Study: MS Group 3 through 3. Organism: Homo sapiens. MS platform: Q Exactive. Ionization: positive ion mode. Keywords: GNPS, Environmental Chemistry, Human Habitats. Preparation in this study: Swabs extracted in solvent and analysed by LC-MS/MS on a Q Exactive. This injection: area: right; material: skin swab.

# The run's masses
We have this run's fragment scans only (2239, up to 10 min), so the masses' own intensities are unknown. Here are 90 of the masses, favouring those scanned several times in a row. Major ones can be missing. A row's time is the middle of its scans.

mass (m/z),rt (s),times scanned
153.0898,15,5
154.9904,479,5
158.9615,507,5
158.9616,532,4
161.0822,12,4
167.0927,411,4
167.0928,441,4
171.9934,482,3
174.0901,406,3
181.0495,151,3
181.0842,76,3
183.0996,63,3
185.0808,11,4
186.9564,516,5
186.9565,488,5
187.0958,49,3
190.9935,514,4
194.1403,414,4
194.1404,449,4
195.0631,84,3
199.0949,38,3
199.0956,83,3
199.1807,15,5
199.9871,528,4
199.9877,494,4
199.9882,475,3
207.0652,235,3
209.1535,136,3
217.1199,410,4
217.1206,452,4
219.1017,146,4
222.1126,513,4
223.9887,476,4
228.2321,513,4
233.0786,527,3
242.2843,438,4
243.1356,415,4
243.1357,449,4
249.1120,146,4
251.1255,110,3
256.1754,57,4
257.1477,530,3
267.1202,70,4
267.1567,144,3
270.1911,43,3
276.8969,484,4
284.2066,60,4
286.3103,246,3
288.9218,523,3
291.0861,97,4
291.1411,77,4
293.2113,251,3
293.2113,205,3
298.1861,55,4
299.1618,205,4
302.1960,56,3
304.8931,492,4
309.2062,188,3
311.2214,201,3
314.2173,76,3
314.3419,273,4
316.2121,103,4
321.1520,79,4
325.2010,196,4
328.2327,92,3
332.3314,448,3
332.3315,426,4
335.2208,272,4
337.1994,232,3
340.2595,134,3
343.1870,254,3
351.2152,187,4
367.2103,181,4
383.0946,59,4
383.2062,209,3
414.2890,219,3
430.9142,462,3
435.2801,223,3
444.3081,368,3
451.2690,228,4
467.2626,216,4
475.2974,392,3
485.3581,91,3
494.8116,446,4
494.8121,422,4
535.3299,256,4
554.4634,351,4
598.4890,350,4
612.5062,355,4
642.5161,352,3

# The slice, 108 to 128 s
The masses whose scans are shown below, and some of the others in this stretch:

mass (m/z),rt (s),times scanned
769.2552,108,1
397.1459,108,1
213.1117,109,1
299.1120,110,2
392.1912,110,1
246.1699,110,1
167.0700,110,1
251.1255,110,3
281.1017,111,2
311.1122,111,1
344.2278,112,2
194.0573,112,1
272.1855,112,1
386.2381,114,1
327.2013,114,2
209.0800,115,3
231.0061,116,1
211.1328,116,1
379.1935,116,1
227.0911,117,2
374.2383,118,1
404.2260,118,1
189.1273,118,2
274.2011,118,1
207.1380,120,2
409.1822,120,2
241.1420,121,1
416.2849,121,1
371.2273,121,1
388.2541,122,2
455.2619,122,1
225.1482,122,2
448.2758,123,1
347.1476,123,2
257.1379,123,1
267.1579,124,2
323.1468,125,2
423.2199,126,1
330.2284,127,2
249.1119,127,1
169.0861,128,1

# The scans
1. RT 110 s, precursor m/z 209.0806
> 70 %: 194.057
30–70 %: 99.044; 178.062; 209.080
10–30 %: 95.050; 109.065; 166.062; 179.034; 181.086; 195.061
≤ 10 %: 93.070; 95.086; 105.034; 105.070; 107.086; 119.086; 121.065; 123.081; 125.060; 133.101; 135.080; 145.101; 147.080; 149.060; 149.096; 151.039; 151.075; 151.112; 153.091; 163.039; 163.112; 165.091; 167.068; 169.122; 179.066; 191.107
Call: The ion is C11H13O4+. May be an in-source fragment. (p = 0.99).
Peaks: 93.070: C7H9+ (loss of C4H4O4) | 95.050: C6H7O+ (loss of C5H6O3) | 99.044: C5H7O2+ (loss of C6H6O2) | 109.065: C7H9O+ (loss of C4H4O3) | 121.065: C8H9O+ (loss of C3H4O3) | 123.081: C8H11O+ (loss of C3H2O3) | 135.080: C9H11O+ (loss of C2H2O3) | 149.060: C9H9O2+ (loss of C2H4O2) | 151.075: C9H11O2+ (loss of C2H2O2) | 153.091: C9H13O2+ (loss of C2O2) | 166.062: C9H10O3+• | 178.062: C10H10O3+• | 179.034: C9H7O4+ (loss of C2H6) | 181.086: C10H13O3+ (loss of CO) | 194.057: C10H10O4+• | 209.080: precursor

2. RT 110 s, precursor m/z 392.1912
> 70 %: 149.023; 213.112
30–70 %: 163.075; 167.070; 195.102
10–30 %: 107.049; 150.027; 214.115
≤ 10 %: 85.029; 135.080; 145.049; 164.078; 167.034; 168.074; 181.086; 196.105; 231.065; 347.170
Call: Tentatively Dihydrosyringin, COc1cc(CCCO)cc(OC)c1OC1OC(CO)C(O)C(O)C1O or a related isomer (C17H26O9, [M+NH4]+). (p = 0.62). Likely class: Organooxygen compounds.
Peaks: 107.049: C7H7O+ | 135.080: C9H11O+ | 149.023: C8H5O3+ | 163.075: C10H11O2+ | 167.034: C8H7O4+ | 167.070: C9H11O3+ | 195.102: C11H15O3+ (loss of C6H15NO6) | 213.112: C11H17O4+ (loss of C6H13NO5)

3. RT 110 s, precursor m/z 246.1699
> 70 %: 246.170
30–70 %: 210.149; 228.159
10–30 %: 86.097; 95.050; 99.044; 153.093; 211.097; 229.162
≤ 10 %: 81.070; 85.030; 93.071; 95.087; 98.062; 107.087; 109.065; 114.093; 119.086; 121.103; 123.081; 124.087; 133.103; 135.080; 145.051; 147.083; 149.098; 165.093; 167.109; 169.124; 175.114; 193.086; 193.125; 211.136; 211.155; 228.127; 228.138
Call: The ion is C12H24NO4+. (p = 0.99).
Peaks: 81.070: C6H9+ (loss of C6H15NO4) | 86.097: C5H12N+ (loss of C7H12O4) | 95.050: C6H7O+ | 99.044: C5H7O2+ (loss of C7H17NO2) | 109.065: C7H9O+ | 119.086: C9H11+ | 123.081: C8H11O+ | 135.080: C9H11O+ | 210.149: C12H20NO2+ (loss of 2 H2O) | 228.159: C12H22NO3+ (loss of H2O) | 246.170: precursor

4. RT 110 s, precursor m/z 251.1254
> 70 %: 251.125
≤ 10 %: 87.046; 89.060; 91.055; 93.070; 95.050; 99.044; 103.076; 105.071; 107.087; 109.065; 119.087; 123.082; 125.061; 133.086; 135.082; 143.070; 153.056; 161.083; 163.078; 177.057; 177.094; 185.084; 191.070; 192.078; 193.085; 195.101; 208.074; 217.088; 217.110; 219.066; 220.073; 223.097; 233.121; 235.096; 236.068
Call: Tentative composition C12H20NaO4+.

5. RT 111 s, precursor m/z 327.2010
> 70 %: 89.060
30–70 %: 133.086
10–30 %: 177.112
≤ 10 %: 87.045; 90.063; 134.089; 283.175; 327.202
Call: The ion is C14H31O8+. (p = 1.00). Likely class: Organooxygen compounds.
Peaks: 89.060: C4H9O2+ | 177.112: C8H17O4+ (loss of C6H14O4) | 327.202: precursor

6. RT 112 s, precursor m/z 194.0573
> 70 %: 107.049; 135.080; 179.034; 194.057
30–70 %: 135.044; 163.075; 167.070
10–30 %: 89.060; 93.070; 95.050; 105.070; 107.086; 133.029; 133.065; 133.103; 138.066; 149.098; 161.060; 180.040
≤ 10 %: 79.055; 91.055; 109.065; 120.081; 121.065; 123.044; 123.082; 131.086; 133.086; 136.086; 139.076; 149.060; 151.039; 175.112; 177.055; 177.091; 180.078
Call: Small ions: 138.066 C6H8N3O+, 123.044 C7H7O2+, 121.065 C8H9O+, 95.050 C6H7O+, 91.055 C7H7+, 89.060 C4H9O2+, 79.055 C6H7+. Often a marker: 89.060 (polyethylene glycol unit); isomers are possible.

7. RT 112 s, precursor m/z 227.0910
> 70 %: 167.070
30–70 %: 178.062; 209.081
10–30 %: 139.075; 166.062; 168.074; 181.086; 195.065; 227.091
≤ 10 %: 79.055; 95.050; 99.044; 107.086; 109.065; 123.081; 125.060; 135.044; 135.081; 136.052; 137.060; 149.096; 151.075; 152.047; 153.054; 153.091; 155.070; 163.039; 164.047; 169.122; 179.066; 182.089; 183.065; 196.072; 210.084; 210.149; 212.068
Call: The ion is C11H15O5+. May be an in-source fragment. (p = 1.00).
Peaks: 95.050: C6H7O+ (loss of C5H8O4) | 99.044: C5H7O2+ (loss of C6H8O3) | 109.065: C7H9O+ (loss of C4H6O4) | 123.081: C8H11O+ (loss of C3H4O4) | 135.044: C8H7O2+ (loss of C3H8O3) | 137.060: C8H9O2+ (loss of C3H6O3) | 139.075: C8H11O2+ (loss of C3H4O3) | 151.075: C9H11O2+ (loss of C2H4O3) | 155.070: C8H11O3+ (loss of C3H4O2) | 163.039: C9H7O3+ | 166.062: C9H10O3+• | 167.070: C9H11O3+ (loss of C2H4O2) | 178.062: C10H10O3+• | 181.086: C10H13O3+ (loss of CH2O2) | 183.065: C9H11O4+ (loss of C2H4O) | 195.065: C10H11O4+ (loss of CH4O) | 209.081: C11H13O4+ (loss of H2O) | 227.091: precursor

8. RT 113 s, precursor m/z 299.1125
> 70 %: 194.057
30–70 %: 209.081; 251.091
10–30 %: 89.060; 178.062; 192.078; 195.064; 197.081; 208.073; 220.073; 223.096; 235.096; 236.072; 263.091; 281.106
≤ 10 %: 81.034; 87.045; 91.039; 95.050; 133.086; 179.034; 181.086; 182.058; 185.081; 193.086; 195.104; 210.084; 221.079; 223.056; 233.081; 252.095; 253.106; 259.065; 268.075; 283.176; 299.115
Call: Ion C14H19O7+, likely [M+H]+ of C14H18O7; structure open. (p = 0.81).
Peaks: 81.034: C5H5O+ | 87.045: C4H7O2+ | 89.060: C4H9O2+ | 91.039: C3H7O3+ | 95.050: C6H7O+ | 178.062: C10H10O3+• | 179.034: C9H7O4+ (loss of C5H12O3) | 181.086: C10H13O3+ (loss of C4H6O4) | 185.081: C9H13O4+ (loss of C5H6O3) | 192.078: C11H12O3+• | 193.086: C11H13O3+ (loss of C3H6O4) | 194.057: C10H10O4+• | 197.081: C10H13O4+ (loss of C4H6O3) | 208.073: C11H12O4+• | 209.081: C11H13O4+ (loss of C3H6O3) | 220.073: C12H12O4+• | 223.096: C12H15O4+ (loss of C2H4O3) | 233.081: C13H13O4+ | 235.096: C13H15O4+ (loss of CH2O2 + H2O) | 251.091: C13H15O5+ (loss of CH4O2) | 253.106: C13H17O5+ (loss of CH2O2) | 263.091: C14H15O5+ (loss of 2 H2O) | 299.115: precursor

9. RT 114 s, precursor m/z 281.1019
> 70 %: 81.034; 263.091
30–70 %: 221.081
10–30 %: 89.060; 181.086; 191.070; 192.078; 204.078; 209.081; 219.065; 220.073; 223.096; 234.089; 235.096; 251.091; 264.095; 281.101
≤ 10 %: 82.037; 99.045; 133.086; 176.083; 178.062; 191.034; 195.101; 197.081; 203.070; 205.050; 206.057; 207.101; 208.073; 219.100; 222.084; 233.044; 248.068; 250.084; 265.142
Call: Appears at about the same time as scan 8, and the two masses fit one molecule, C14H18O7, as [M+H]+ there and [M+H-H2O]+ here. The ion is then C14H17O6+.
Peaks: 81.034: C5H5O+ | 89.060: C4H9O2+ (loss of C10H8O4) | 99.045: C5H7O2+ (loss of C9H10O4) | 181.086: C10H13O3+ (loss of C4H4O3) | 191.034: C10H7O4+ (loss of C4H10O2) | 191.070: C11H11O3+ (loss of C3H6O3) | 192.078: C11H12O3+• | 195.101: C11H15O3+ (loss of C3H2O3) | 197.081: C10H13O4+ (loss of C4H4O2) | 203.070: C12H11O3+ (loss of C2H6O3) | 204.078: C12H12O3+• | 205.050: C11H9O4+ (loss of C3H8O2) | 207.101: C12H15O3+ (loss of C2H2O3) | 209.081: C11H13O4+ (loss of C3H4O2) | 219.065: C12H11O4+ (loss of C2H6O2) | 220.073: C12H12O4+• | 221.081: C12H13O4+ (loss of C2H4O2) | 223.096: C12H15O4+ (loss of C2H2O2) | 233.044: C12H9O5+ | 234.089: C13H14O4+• | 235.096: C13H15O4+ (loss of CH2O2) | 251.091: C13H15O5+ (loss of CH2O) | 263.091: C14H15O5+ (loss of H2O) | 281.101: precursor

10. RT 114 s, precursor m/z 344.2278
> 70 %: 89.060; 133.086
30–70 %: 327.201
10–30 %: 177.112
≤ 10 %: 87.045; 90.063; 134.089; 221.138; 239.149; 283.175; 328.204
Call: [M+NH4]+ of C14H30O8: heptaethylene glycol, OCCOCCOCCOCCOCCOCCOCCO. (p = 0.96). Likely class: Organooxygen compounds.
Candidates for C14H30O8 [M+NH4]+, with the chance of each: heptaethylene glycol, OCCOCCOCCOCCOCCOCCOCCO: 0.96 | something else: 0.04
Peaks: 89.060: C4H9O2+ (piece *CCOCCO) | 177.112: C8H17O4+ (piece *CCOCCOCCOCCO) | 327.201: C14H31O8+ (loss of NH3)

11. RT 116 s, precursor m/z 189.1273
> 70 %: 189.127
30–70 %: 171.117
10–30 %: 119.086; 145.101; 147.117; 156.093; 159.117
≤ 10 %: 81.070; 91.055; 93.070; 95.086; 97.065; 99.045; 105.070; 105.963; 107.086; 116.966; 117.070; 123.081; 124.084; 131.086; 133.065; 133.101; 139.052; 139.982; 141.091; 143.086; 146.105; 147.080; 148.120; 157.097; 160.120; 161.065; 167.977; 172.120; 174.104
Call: The ion is C13H17O+. (p = 1.00).
Peaks: 81.070: C6H9+ (loss of C7H8O) | 91.055: C7H7+ (loss of C6H10O) | 93.070: C7H9+ (loss of C6H8O) | 95.086: C7H11+ (loss of C6H6O) | 97.065: C6H9O+ (loss of C7H8) | 105.070: C8H9+ (loss of C5H8O) | 107.086: C8H11+ (loss of C5H6O) | 117.070: C9H9+ (loss of C4H8O) | 119.086: C9H11+ (loss of C4H6O) | 123.081: C8H11O+ (loss of C5H6) | 131.086: C10H11+ (loss of C3H6O) | 133.065: C9H9O+ (loss of C4H8) | 143.086: C11H11+ (loss of C2H6O) | 145.101: C11H13+ (loss of C2H4O) | 147.080: C10H11O+ (loss of C3H6) | 147.117: C11H15+ (loss of C2H2O) | 156.093: C12H12+• | 159.117: C12H15+ (loss of CH2O) | 171.117: C13H15+ (loss of H2O) | 189.127: precursor

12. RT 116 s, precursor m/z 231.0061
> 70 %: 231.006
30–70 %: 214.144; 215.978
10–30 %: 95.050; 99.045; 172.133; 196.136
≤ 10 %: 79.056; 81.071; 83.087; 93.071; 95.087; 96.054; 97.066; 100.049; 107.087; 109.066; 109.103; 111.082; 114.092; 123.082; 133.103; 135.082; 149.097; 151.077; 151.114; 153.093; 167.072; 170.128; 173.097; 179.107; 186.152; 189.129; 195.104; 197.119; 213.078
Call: Small ions: 99.045 C5H7O2+, 95.050 C6H7O+.

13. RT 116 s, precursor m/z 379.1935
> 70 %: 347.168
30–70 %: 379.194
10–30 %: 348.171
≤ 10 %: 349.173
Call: Tentative composition C22H24FN4O+. (p = 0.56).
Peaks: 347.168: C21H20FN4+ (loss of CH4O) | 379.194: precursor

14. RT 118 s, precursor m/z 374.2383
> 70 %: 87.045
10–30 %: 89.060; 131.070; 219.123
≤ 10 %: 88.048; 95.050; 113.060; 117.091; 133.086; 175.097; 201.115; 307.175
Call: Tentative composition C15H36NO9+. (p = 0.66).
Candidates for C15H32O9 [M+NH4]+, with the chance of each: COC(O)COCCOCCOCCOCCOCCOCCO: 0.41 | something else: 0.59
Peaks: 87.045: C4H7O2+ | 89.060: C4H9O2+ | 113.060: C6H9O2+ | 131.070: C6H11O3+ | 175.097: C8H15O4+ | 307.175: C14H27O7+

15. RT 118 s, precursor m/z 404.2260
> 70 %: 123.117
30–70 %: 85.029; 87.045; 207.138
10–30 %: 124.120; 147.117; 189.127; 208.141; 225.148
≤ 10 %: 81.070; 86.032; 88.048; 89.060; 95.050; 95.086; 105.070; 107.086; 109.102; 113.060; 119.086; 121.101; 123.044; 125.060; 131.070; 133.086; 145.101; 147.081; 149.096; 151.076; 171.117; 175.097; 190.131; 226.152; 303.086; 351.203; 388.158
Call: Tentatively CC(=O)C=C(O)C1=C(C)CC(OC2OC(CO)C(O)C(O)C2O)CC1(C)C or a related isomer (C19H30O8, [M+NH4]+). (p = 0.51). Likely class: Prenol lipids.
Candidates for C19H30O8 [M+NH4]+, with the chance of each: CC(=O)C=C(O)C1=C(C)CC(OC2OC(CO)C(O)C(O)C2O)CC1(C)C: 0.30 | CC(=O)C=CC12OC1(C)CC(OC1OC(CO)C(O)C(O)C1O)CC2(C)C: 0.05 | Citroside A, CC(=O)C=C=C1C(C)(C)CC(O)CC1(C)OC1OC(CO)C(O)C(O)C1O: 0.04 | something else: 0.61
Peaks: 81.070: C6H9+ | 85.029: C4H5O2+ | 87.045: C4H7O2+ | 89.060: C4H9O2+ | 109.102: C8H13+ | 113.060: C6H9O2+ | 119.086: C9H11+ | 121.101: C9H13+ | 123.117: C9H15+ | 125.060: C7H9O2+ | 131.070: C6H11O3+ | 145.101: C11H13+ | 147.117: C11H15+ | 149.096: C10H13O+ | 175.097: C8H15O4+ | 189.127: C13H17O+ | 207.138: C13H19O2+ (loss of C6H15NO6) | 225.148: C13H21O3+ (loss of C6H13NO5)

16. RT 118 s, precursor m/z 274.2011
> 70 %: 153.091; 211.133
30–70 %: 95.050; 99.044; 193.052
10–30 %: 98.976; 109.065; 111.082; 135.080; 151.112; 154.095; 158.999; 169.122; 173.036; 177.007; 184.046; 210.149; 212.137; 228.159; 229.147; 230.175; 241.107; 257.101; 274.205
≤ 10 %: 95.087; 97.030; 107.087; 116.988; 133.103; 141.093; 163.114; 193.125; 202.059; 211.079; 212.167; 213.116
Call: Tentative composition C14H28NO4+.

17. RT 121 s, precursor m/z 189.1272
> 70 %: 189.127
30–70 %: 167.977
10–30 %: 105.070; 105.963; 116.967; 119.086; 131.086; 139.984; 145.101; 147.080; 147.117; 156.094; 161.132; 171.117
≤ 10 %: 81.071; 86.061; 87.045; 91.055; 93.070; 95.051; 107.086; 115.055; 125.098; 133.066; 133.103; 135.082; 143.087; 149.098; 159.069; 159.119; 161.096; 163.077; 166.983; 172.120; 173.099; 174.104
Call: The ion is C13H17O+. (p = 1.00).
Peaks: 91.055: C7H7+ (loss of C6H10O) | 93.070: C7H9+ (loss of C6H8O) | 105.070: C8H9+ (loss of C5H8O) | 107.086: C8H11+ (loss of C5H6O) | 115.055: C9H7+ (loss of C4H10O) | 119.086: C9H11+ (loss of C4H6O) | 131.086: C10H11+ (loss of C3H6O) | 145.101: C11H13+ (loss of C2H4O) | 147.080: C10H11O+ (loss of C3H6) | 147.117: C11H15+ (loss of C2H2O) | 156.094: C12H12+• | 161.096: C11H13O+ (loss of C2H4) | 161.132: C12H17+ (loss of CO) | 171.117: C13H15+ (loss of H2O) | 174.104: C12H14O+• | 189.127: precursor

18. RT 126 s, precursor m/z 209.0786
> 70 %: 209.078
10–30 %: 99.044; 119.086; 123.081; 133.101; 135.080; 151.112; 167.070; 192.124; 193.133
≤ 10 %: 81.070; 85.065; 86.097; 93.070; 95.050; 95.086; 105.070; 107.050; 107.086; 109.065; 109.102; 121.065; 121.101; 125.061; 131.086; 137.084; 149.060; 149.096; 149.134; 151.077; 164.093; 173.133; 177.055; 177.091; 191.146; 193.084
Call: Small ions: 123.081 C8H11O+, 109.102 C8H13+, 109.065 C7H9O+, 107.086 C8H11+, 99.044 C5H7O2+, 95.086 C7H11+, 95.050 C6H7O+, 93.070 C7H9+, 85.065 C5H9O+, 81.070 C6H9+.

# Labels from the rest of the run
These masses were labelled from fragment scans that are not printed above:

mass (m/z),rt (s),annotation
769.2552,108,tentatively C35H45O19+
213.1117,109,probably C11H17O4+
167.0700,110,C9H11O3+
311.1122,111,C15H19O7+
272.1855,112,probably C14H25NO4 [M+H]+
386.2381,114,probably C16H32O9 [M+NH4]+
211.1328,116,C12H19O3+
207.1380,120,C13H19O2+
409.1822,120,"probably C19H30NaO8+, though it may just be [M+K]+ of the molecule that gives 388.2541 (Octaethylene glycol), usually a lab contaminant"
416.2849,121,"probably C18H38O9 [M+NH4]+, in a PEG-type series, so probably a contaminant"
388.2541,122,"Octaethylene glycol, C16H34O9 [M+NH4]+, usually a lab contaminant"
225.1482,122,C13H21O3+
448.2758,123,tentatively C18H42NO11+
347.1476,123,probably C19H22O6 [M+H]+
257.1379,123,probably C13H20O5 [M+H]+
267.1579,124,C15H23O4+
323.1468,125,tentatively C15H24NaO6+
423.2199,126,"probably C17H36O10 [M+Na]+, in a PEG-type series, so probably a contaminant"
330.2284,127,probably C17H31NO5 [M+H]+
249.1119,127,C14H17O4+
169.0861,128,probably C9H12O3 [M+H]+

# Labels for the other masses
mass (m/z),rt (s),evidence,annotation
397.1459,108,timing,probably [M+Na]+ of the molecule that gives 392.1912 (tentatively Dihydrosyringin or an isomer)
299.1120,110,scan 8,probably C14H18O7 [M+H]+
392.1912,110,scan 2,"tentatively Dihydrosyringin or an isomer, C17H26O9 [M+NH4]+"
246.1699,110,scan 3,C12H24NO4+
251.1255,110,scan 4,tentatively C12H20NaO4+
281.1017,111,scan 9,C14H17O6+
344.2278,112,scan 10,"heptaethylene glycol, C14H30O8 [M+NH4]+, usually a lab contaminant"
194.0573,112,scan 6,not assigned
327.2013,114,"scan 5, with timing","probably [M+H]+ of the molecule that gives 344.2278 (heptaethylene glycol), usually a lab contaminant"
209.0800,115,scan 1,C11H13O4+
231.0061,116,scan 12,not assigned
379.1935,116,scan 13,tentatively C22H24FN4O+
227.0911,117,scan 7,C11H15O5+
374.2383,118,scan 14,tentatively C15H36NO9+
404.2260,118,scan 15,"tentatively CC(=O)C=C(O)C1=C(C)CC(OC2OC(CO)C(O)C(O)C2O)CC1(C)C or an isomer, C19H30O8 [M+NH4]+"
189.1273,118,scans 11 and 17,C13H17O+
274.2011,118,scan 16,tentatively C14H28NO4+
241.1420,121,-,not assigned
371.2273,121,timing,"probably [M+H]+ of the molecule that gives 388.2541 (Octaethylene glycol), usually a lab contaminant"
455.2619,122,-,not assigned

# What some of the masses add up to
- At 110 s, 2 masses probably come from one molecule, tentatively Dihydrosyringin or an isomer (C17H26O9): 392.1912 [M+NH4]+ and 397.1459 [M+Na]+.
- At 112 s, 2 masses probably come from one molecule, heptaethylene glycol (C14H30O8), usually a lab contaminant: 344.2278 [M+NH4]+ and 327.2013 [M+H]+.
- At 122 s, 2 masses probably come from one molecule, Octaethylene glycol (C16H34O9), usually a lab contaminant: 388.2541 [M+NH4]+ and 371.2273 [M+H]+.